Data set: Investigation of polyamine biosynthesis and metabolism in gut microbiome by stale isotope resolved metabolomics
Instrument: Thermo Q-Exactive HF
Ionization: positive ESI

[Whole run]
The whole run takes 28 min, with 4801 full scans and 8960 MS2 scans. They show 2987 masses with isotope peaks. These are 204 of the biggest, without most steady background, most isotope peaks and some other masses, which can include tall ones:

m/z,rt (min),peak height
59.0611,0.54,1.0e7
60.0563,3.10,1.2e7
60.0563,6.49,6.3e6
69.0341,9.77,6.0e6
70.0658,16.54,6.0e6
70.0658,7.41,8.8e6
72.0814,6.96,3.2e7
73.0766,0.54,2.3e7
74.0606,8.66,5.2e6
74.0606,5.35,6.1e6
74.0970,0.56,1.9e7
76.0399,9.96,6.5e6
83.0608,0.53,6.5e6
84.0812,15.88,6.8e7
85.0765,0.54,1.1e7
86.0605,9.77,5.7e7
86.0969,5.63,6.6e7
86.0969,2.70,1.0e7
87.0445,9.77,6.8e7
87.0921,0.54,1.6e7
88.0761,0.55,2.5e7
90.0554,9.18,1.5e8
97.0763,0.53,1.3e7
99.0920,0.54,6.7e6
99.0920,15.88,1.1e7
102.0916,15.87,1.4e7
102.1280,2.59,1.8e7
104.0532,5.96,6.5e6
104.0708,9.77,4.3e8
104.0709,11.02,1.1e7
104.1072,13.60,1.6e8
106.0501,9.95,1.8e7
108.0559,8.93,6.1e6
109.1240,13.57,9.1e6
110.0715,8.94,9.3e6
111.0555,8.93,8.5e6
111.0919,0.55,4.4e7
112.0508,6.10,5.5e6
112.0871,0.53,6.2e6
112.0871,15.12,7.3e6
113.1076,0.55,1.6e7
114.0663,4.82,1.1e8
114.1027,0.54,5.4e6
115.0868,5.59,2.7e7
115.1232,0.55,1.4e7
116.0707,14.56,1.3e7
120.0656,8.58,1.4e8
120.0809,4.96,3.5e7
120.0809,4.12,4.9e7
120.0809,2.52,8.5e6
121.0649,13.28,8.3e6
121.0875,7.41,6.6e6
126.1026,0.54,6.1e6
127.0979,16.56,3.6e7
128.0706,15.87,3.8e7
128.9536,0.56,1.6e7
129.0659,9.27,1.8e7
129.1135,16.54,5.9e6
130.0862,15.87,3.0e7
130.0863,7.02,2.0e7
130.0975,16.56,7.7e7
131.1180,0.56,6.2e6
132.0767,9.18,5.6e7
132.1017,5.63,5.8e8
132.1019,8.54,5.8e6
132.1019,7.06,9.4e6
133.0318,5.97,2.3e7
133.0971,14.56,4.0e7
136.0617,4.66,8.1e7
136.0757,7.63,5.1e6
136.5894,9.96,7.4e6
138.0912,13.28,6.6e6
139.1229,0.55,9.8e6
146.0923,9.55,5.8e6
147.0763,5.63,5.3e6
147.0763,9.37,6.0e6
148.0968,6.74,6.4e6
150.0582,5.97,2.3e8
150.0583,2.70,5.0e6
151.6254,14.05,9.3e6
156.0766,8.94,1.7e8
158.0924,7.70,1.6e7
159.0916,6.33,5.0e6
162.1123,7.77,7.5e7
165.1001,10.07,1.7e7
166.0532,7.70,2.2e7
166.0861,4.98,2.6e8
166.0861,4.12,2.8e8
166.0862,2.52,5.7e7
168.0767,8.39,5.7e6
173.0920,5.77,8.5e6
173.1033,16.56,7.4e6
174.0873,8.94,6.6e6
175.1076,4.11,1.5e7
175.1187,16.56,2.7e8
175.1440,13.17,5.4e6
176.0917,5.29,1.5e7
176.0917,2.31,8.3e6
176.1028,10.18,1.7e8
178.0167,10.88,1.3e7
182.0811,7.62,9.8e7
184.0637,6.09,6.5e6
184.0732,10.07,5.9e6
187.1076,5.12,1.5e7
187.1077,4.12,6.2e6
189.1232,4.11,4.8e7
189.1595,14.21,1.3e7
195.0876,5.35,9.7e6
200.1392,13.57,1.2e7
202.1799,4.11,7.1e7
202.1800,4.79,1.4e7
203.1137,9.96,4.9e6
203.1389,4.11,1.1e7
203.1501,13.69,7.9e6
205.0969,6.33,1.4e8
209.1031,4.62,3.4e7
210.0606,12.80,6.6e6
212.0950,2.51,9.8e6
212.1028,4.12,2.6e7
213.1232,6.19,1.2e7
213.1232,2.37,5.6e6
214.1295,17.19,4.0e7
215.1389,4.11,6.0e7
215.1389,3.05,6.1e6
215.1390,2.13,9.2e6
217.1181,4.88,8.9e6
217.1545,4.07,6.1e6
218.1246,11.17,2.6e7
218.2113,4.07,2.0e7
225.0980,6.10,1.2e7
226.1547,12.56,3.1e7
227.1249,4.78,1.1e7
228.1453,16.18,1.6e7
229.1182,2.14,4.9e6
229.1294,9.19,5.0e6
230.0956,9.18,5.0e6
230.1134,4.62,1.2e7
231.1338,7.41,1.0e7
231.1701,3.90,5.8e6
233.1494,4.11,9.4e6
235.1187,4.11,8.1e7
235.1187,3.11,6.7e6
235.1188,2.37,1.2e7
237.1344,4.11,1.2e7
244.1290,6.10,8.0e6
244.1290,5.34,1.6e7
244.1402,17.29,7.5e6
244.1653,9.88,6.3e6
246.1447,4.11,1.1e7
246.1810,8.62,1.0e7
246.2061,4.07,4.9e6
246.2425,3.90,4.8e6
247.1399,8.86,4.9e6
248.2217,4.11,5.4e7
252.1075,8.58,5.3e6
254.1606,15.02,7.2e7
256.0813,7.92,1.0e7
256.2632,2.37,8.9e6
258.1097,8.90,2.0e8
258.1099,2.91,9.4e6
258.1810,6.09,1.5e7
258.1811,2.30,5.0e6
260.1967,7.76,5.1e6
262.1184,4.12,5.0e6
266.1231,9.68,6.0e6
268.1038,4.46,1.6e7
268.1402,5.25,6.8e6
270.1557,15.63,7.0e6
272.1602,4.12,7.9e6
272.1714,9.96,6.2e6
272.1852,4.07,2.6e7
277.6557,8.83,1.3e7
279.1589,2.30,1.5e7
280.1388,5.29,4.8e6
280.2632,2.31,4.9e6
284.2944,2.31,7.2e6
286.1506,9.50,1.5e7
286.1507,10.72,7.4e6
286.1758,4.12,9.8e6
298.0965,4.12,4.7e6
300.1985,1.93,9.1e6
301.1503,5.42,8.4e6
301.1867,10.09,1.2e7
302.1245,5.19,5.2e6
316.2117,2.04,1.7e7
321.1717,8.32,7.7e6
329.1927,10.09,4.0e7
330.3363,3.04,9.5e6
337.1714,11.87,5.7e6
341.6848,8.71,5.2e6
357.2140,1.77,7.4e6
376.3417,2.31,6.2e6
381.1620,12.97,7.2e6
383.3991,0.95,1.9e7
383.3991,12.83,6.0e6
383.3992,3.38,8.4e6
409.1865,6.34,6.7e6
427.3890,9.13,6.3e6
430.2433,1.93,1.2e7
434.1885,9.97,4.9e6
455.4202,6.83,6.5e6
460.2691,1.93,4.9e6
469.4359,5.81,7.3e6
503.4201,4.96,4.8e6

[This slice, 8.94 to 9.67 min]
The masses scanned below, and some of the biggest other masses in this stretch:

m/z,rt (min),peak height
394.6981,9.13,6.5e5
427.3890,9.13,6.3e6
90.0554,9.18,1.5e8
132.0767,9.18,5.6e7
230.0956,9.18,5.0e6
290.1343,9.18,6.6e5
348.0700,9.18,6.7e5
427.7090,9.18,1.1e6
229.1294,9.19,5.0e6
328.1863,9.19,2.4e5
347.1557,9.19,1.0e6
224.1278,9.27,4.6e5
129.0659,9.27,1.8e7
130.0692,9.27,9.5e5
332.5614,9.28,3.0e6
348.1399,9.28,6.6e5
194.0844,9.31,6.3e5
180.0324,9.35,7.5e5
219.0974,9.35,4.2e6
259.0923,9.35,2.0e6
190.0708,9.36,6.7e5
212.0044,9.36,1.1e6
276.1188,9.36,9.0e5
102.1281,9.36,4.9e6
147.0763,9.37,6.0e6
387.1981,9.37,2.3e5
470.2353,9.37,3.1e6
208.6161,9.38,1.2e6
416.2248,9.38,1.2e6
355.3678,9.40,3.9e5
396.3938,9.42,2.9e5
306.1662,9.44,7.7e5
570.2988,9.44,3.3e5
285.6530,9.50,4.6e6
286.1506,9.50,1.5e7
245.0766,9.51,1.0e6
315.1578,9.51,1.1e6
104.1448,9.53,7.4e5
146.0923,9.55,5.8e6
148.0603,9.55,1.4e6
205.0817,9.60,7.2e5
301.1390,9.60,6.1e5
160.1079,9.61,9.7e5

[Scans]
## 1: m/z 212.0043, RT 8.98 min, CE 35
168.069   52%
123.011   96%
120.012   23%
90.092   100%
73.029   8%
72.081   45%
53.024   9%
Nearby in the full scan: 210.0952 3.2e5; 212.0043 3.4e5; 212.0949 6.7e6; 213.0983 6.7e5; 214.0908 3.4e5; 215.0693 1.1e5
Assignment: Best ion formula, uncertain: C5H10NO4S2+. Estimated probability 0.65. The spectrum may be mixed.
Peak formulas, by exact mass:
- 123.011 = C3H7O3S+ (C2H3NOS lost)
- 120.012 = C3H6NO2S+ (C2H4O2S lost)
- 73.029 = C3H5O2+ (C2H5NO2S2 lost)
- 72.081 = C4H10N+ (CO4S2 lost)

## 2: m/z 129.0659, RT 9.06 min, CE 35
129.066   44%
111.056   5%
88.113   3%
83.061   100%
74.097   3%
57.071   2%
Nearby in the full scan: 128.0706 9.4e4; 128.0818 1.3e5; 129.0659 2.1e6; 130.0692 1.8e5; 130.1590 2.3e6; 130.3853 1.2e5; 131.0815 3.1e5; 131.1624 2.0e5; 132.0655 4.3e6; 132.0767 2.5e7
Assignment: Composition C5H9N2O2+; not identified further. Estimated probability 1.00. Class: Carboxylic acids and derivatives.
Peak formulas, by exact mass:
- 129.066 = precursor
- 111.056 = C5H7N2O+ (H2O lost)
- 83.061 = C4H7N2+ (CH2O2 lost)

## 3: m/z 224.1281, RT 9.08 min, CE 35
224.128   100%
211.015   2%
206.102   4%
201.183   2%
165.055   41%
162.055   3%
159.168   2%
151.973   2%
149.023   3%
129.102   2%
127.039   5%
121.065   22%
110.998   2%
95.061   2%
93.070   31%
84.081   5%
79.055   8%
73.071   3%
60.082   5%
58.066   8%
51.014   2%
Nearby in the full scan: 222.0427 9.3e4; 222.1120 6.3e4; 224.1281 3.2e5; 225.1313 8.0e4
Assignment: Composition C12H18NO3+; not identified further. Estimated probability 1.00.
Peak formulas, by exact mass:
- 224.128 = precursor
- 165.055 = C9H9O3+ (C3H9N lost)
- 162.055 = C9H8NO2+
- 127.039 = C6H7O3+ (C6H11N lost)
- 121.065 = C8H9O+ (C4H9NO2 lost)
- 93.070 = C7H9+ (C5H9NO3 lost)
- 84.081 = C5H10N+ (C7H8O3 lost)
- 79.055 = C6H7+ (C6H11NO3 lost)
- 60.082 = C3H10N+ (C9H8O3 lost)
- 58.066 = C3H8N+ (C9H10O3 lost)

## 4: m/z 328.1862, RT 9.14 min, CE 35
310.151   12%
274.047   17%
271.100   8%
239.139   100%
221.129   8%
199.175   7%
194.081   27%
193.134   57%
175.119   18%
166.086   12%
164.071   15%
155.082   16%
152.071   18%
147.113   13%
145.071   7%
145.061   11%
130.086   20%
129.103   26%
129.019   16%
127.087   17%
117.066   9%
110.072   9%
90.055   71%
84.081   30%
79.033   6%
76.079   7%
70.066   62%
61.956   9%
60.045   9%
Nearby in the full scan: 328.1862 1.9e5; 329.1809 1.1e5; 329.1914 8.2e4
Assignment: Fragments with one fitting formula: 155.082 C7H11N2O2+, 152.071 C8H10NO2+, 147.113 C6H15N2O2+, 145.061 C5H9N2O3+, 130.086 C6H12NO2+, 129.103 C6H13N2O+, 129.019 C5H5O4+, 127.087 C6H11N2O+, 117.066 C4H9N2O2+, 110.072 C5H8N3+, 90.055 C3H8NO2+, 84.081 C5H10N+, 70.066 C4H8N+, 60.045 C2H6NO+.

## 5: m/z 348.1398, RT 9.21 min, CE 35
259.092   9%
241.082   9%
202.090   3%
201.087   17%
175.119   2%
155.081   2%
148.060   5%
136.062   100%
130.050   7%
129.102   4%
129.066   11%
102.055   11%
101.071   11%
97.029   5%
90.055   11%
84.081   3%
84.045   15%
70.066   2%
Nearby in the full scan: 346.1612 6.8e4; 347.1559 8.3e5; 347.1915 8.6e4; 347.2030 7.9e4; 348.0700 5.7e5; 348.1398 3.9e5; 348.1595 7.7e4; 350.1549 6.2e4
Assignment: Best ion formula, uncertain: C13H22N3O8+. The spectrum may be mixed.

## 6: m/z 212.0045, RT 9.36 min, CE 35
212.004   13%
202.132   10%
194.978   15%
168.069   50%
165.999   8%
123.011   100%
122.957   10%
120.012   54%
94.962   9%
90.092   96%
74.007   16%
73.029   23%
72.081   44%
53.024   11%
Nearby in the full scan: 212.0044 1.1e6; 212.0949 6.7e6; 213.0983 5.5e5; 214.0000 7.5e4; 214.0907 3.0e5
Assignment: [M+H]+ of C5H9NO4S2; best candidate, uncertain: 2-amino-3-(carboxymethyldisulfanyl)propanoic acid, NC(CSSCC(=O)O)C(=O)O. Estimated probability 0.52. The spectrum may be mixed.
Peak formulas, by exact mass:
- 212.004 = precursor
- 194.978 = C5H7O4S2+ (NH3 lost)
- 165.999 = C4H8NO2S2+ (CH2O2 lost)
- 123.011 = C3H7O3S+ (C2H3NOS lost)
- 122.957 = C2H3O2S2+ (C3H7NO2 lost)
- 120.012 = C3H6NO2S+ (C2H4O2S lost)
- 94.962 = CH3OS2+ (C4H7NO3 lost)
- 74.007 = C2H4NS+ (C3H6O4S lost)
- 73.029 = C3H5O2+ (C2H5NO2S2 lost)
- 72.081 = C4H10N+ (CO4S2 lost)
Structure candidates for C5H9NO4S2 [M+H]+, most likely first:
- 2-amino-3-(carboxymethyldisulfanyl)propanoic acid, NC(CSSCC(=O)O)C(=O)O: 0.52
- something else: 0.48

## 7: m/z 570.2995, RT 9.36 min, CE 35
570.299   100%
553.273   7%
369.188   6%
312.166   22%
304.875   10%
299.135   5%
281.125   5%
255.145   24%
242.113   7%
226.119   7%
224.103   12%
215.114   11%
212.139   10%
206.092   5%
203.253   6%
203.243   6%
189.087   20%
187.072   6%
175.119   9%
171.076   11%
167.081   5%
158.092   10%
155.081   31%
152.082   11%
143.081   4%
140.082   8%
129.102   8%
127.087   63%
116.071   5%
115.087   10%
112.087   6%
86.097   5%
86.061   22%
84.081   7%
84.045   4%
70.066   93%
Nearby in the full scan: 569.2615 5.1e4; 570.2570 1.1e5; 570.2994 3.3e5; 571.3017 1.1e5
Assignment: Ranked ion formulas (unconfirmed): C22H44N5O12+ 0.12. Fragments with one fitting formula: 171.076 C7H11N2O3+, 158.092 C6H12N3O2+, 155.081 C7H11N2O2+, 152.082 C7H10N3O+, 140.082 C6H10N3O+, 129.102 C6H13N2O+, 127.087 C6H11N2O+, 116.071 C5H10NO2+, 115.087 C5H11N2O+, 112.087 C5H10N3+, 86.097 C5H12N+, 86.061 C4H8NO+, 84.081 C5H10N+, 70.066 C4H8N+.

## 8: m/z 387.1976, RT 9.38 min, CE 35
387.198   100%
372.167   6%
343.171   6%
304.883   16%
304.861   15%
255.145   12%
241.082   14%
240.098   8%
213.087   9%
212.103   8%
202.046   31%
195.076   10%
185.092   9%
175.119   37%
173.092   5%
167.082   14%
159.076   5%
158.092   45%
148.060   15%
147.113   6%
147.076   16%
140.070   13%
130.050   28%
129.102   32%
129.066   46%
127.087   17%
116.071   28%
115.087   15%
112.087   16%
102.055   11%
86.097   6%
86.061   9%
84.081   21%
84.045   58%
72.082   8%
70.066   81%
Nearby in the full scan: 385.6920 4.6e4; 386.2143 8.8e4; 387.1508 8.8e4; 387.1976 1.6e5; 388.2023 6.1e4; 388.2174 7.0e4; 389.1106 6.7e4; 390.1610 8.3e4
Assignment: Fragments with one fitting formula: 167.082 C8H11N2O2+, 158.092 C6H12N3O2+, 147.113 C6H15N2O2+, 147.076 C5H11N2O3+, 130.050 C5H8NO3+, 129.102 C6H13N2O+, 129.066 C5H9N2O2+, 127.087 C6H11N2O+, 116.071 C5H10NO2+, 115.087 C5H11N2O+, 112.087 C5H10N3+, 102.055 C4H8NO2+, 86.097 C5H12N+, 84.081 C5H10N+, 84.045 C4H6NO+, 70.066 C4H8N+.

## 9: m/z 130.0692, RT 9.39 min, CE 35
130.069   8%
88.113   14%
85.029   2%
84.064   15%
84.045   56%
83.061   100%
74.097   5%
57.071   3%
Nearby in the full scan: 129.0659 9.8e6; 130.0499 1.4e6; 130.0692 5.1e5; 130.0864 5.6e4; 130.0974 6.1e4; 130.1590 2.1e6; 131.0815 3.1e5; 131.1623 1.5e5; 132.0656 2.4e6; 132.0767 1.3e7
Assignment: Composition C5H9N2O2+; not identified further. What was isolated is the M+1 isotope of that ion. Estimated probability 0.98. The spectrum may be mixed.

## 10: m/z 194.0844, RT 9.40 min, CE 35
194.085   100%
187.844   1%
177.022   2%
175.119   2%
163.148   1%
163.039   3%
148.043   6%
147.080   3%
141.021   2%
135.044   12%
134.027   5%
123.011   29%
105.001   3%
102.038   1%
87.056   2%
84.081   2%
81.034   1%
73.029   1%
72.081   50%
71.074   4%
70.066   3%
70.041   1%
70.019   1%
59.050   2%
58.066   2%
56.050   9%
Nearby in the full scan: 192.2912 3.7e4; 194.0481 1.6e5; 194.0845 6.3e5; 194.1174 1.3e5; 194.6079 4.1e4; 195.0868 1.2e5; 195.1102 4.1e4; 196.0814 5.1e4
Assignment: Best ion formula, uncertain: C7H16NO3S+. Estimated probability 0.77.
Peak formulas, by exact mass:
- 194.085 = precursor
- 148.043 = C5H10NO2S+ (C2H6O lost)
- 134.027 = C4H8NO2S+ (C3H8O lost)
- 123.011 = C3H7O3S+ (C4H9N lost)
- 105.001 = C3H5O2S+ (C4H11NO lost)
- 72.081 = C4H10N+ (C3H6O3S lost)
- 70.066 = C4H8N+ (C3H8O3S lost)
- 59.050 = C3H7O+ (C4H9NO2S lost)
- 58.066 = C3H8N+ (C4H8O3S lost)
- 56.050 = C3H6N+ (C4H10O3S lost)

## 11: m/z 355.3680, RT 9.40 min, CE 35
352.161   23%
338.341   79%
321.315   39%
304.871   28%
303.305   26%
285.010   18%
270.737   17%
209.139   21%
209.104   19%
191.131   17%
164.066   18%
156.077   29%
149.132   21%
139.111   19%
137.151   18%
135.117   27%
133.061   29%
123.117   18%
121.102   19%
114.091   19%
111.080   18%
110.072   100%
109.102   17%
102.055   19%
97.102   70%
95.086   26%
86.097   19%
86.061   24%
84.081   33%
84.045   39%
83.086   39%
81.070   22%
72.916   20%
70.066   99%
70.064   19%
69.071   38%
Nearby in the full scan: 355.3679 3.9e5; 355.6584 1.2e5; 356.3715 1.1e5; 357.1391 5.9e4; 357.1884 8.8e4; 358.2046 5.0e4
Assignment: Composition C22H47N2O+; not identified further. Estimated probability 0.90.
Peak formulas, by exact mass:
- 338.341 = C22H44NO+ (NH3 lost)
- 149.132 = C11H17+
- 139.111 = C9H15O+
- 135.117 = C10H15+
- 123.117 = C9H15+
- 121.102 = C9H13+
- 114.091 = C6H12NO+
- 111.080 = C7H11O+
- 109.102 = C8H13+
- 97.102 = C7H13+
- 95.086 = C7H11+
- 86.097 = C5H12N+
- 86.061 = C4H8NO+
- 84.081 = C5H10N+
- 84.045 = C4H6NO+
- 83.086 = C6H11+
- 81.070 = C6H9+
- 70.066 = C4H8N+
- 69.071 = C5H9+

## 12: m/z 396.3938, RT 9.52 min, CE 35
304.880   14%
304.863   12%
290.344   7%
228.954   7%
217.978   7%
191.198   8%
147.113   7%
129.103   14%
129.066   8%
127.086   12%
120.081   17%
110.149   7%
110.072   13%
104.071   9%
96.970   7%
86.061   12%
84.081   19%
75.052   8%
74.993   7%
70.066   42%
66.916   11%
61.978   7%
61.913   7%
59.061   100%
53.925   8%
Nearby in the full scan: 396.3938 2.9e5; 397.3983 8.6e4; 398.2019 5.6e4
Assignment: Fragments with one fitting formula: 129.103 C6H13N2O+, 127.086 C6H11N2O+, 120.081 C8H10N+, 110.072 C5H8N3+, 104.071 C4H10NO2+, 84.081 C5H10N+, 70.066 C4H8N+.

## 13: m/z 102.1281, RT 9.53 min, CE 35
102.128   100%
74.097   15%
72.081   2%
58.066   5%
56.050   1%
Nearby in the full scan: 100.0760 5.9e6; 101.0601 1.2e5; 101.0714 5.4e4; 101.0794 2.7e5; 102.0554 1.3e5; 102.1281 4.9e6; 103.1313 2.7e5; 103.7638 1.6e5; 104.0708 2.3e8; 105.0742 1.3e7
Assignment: [M+H]+ of C6H15N; best candidate, uncertain: Triethylamine, CCN(CC)CC. Estimated probability 0.55.
Peak formulas, by exact mass:
- 102.128 = precursor
- 74.097 = C4H12N+ (C2H4 lost)
- 72.081 = C4H10N+ (C2H6 lost)
- 58.066 = C3H8N+ (C3H8 lost)
Structure candidates for C6H15N [M+H]+, most likely first:
- Triethylamine, CCN(CC)CC: 0.55
- something else: 0.45

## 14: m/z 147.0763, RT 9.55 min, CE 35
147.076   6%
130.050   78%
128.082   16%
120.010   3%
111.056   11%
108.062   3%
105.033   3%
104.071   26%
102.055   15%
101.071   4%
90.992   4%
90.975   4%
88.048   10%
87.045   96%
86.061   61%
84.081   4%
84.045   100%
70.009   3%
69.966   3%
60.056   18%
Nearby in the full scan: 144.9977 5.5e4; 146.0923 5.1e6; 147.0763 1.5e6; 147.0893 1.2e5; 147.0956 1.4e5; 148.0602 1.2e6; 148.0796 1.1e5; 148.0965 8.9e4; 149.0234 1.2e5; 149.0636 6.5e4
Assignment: C5H11N2O3+; most likely C5H10N2O3 as [M+H]+. No structure assigned. Estimated probability 0.95.
Peak formulas, by exact mass:
- 147.076 = precursor
- 130.050 = C5H8NO3+ (NH3 lost)
- 111.056 = C5H7N2O+ (2 H2O lost)
- 104.071 = C4H10NO2+ (HNCO lost)
- 102.055 = C4H8NO2+ (CH3NO lost)
- 87.045 = C4H7O2+ (CH4N2O lost)
- 86.061 = C4H8NO+ (CH3NO2 lost)
- 84.045 = C4H6NO+ (CH5NO2 lost)
Structure candidates for C5H10N2O3 [M+H]+, most likely first:
- 4-Ureido-butyric acid, NC(=O)NCCCC(=O)O: 0.18
- Glutamine, NC(=O)CCC(N)C(=O)O: 0.12
- something else: 0.70

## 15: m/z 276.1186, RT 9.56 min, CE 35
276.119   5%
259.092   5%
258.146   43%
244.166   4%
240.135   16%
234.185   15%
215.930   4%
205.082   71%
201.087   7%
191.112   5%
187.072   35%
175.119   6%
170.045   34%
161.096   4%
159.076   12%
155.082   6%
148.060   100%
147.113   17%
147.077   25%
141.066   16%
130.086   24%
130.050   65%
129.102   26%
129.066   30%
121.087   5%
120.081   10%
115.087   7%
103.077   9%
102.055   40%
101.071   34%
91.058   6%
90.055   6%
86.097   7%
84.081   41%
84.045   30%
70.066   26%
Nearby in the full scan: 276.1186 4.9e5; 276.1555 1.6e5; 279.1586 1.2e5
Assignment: Composition C10H18N3O6+; not identified further. Estimated probability 1.00.
Peak formulas, by exact mass:
- 276.119 = precursor
- 259.092 = C10H15N2O6+ (NH3 lost)
- 205.082 = C7H13N2O5+ (C3H5NO lost)
- 201.087 = C8H13N2O4+ (C2H5NO2 lost)
- 187.072 = C7H11N2O4+ (C3H7NO2 lost)
- 170.045 = C7H8NO4+ (C3H10N2O2 lost)
- 159.076 = C6H11N2O3+ (C4H7NO3 lost)
- 155.082 = C7H11N2O2+ (C3H7NO4 lost)
- 148.060 = C5H10NO4+ (C5H8N2O2 lost)
- 147.113 = C6H15N2O2+ (C4H3NO4 lost)
- 147.077 = C5H11N2O3+ (C5H7NO3 lost)
- 141.066 = C6H9N2O2+ (C4H9NO4 lost)
- 130.086 = C6H12NO2+ (C4H6N2O4 lost)
- 130.050 = C5H8NO3+ (C5H10N2O3 lost)
- 129.102 = C6H13N2O+ (C4H5NO5 lost)
- 129.066 = C5H9N2O2+ (C5H9NO4 lost)
- 120.081 = C8H10N+ (C2H8N2O6 lost)
- 115.087 = C5H11N2O+ (C5H7NO5 lost)
- 102.055 = C4H8NO2+ (C6H10N2O4 lost)
- 101.071 = C4H9N2O+ (C6H9NO5 lost)
- 90.055 = C3H8NO2+ (C7H10N2O4 lost)
- 86.097 = C5H12N+ (C5H6N2O6 lost)
- 84.081 = C5H10N+ (C5H8N2O6 lost)
- 84.045 = C4H6NO+ (C6H12N2O5 lost)
- 70.066 = C4H8N+

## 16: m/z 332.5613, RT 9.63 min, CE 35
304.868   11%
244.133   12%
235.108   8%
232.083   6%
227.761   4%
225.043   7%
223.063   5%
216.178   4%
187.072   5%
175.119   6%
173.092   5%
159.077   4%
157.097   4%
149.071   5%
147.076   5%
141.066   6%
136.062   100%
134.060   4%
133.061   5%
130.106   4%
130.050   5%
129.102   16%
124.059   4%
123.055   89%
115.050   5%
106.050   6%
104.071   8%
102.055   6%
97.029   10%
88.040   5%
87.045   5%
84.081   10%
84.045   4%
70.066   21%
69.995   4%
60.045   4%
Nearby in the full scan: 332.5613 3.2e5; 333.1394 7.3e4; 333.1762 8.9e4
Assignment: Fragments with one fitting formula: 130.050 C5H8NO3+, 129.102 C6H13N2O+, 123.055 C6H7N2O+, 106.050 C3H8NO3+, 104.071 C4H10NO2+, 102.055 C4H8NO2+, 97.029 C5H5O2+, 84.081 C5H10N+, 70.066 C4H8N+.

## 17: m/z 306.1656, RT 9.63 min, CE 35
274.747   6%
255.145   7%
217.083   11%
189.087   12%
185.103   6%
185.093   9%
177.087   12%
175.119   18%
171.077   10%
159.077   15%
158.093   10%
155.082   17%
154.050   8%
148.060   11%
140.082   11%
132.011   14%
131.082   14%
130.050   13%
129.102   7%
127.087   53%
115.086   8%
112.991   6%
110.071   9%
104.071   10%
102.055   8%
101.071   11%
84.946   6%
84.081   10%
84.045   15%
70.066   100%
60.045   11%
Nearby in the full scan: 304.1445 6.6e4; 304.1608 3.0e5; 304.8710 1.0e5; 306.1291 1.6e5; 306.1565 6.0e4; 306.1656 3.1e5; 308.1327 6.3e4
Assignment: Best ion formula, uncertain: C12H24N3O6+. Estimated probability 0.59.
Peak formulas, by exact mass:
- 217.083 = C8H13N2O5+ (C4H11NO lost)
- 189.087 = C7H13N2O4+ (C5H11NO2 lost)
- 185.093 = C8H13N2O3+ (C4H11NO3 lost)
- 177.087 = C6H13N2O4+ (C6H11NO2 lost)
- 171.077 = C7H11N2O3+ (C5H13NO3 lost)
- 159.077 = C6H11N2O3+ (C6H13NO3 lost)
- 158.093 = C6H12N3O2+ (C6H12O4 lost)
- 155.082 = C7H11N2O2+ (C5H13NO4 lost)
- 154.050 = C7H8NO3+
- 148.060 = C5H10NO4+ (C7H14N2O2 lost)
- 140.082 = C6H10N3O+ (C6H14O5 lost)
- 131.082 = C5H11N2O2+ (C7H13NO4 lost)
- 130.050 = C5H8NO3+ (C7H16N2O3 lost)
- 129.102 = C6H13N2O+ (C6H11NO5 lost)
- 127.087 = C6H11N2O+ (C6H13NO5 lost)
- 115.086 = C5H11N2O+ (C7H13NO5 lost)
- 110.071 = C5H8N3+ (C7H16O6 lost)
- 104.071 = C4H10NO2+
- 102.055 = C4H8NO2+
- 101.071 = C4H9N2O+
- 84.081 = C5H10N+
- 84.045 = C4H6NO+
- 70.066 = C4H8N+
- 60.045 = C2H6NO+

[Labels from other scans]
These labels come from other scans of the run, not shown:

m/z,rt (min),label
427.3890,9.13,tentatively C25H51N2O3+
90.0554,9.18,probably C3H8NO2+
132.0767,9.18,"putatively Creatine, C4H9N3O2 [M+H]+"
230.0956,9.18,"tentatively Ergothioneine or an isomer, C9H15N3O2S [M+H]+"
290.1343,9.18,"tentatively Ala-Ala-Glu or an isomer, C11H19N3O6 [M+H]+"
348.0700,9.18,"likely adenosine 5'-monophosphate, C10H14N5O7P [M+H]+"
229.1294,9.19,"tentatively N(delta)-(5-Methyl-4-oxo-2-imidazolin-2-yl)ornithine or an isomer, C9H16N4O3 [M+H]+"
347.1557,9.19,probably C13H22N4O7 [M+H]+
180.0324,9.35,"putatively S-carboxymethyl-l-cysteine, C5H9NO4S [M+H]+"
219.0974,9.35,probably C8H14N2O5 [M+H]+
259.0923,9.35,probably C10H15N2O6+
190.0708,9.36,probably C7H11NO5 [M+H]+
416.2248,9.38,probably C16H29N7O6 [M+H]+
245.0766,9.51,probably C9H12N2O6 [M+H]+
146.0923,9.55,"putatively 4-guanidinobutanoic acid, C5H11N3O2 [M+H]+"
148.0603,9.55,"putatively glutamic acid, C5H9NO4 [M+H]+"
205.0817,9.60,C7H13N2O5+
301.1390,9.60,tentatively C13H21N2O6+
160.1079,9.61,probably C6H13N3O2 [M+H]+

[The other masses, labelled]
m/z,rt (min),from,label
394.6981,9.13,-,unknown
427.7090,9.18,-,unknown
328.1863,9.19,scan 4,unknown
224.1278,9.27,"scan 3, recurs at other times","C12H18NO3+ (perhaps background, or a peak's tail)"
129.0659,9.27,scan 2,C5H9N2O2+
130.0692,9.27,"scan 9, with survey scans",probably an isotope peak of 129.0659
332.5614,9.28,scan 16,unknown
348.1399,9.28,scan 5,tentatively C13H22N3O8+ (the spectrum may be mixed)
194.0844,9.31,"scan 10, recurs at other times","tentatively C7H16NO3S+ (perhaps background, or a peak's tail)"
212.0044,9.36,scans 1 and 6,"tentatively 2-amino-3-(carboxymethyldisulfanyl)propanoic acid, C5H9NO4S2 [M+H]+ (the spectrum may be mixed)"
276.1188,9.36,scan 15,C10H18N3O6+
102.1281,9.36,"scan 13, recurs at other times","tentatively Triethylamine, C6H15N [M+H]+, usually a lab contaminant (perhaps background, or a peak's tail)"
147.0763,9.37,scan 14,probably C5H10N2O3 [M+H]+
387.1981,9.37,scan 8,unknown
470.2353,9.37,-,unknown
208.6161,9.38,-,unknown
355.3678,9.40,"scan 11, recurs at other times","C22H47N2O+ (perhaps background, or a peak's tail)"
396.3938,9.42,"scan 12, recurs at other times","unknown (perhaps background, or a peak's tail)"
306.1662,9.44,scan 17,tentatively C12H24N3O6+
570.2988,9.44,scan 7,unknown
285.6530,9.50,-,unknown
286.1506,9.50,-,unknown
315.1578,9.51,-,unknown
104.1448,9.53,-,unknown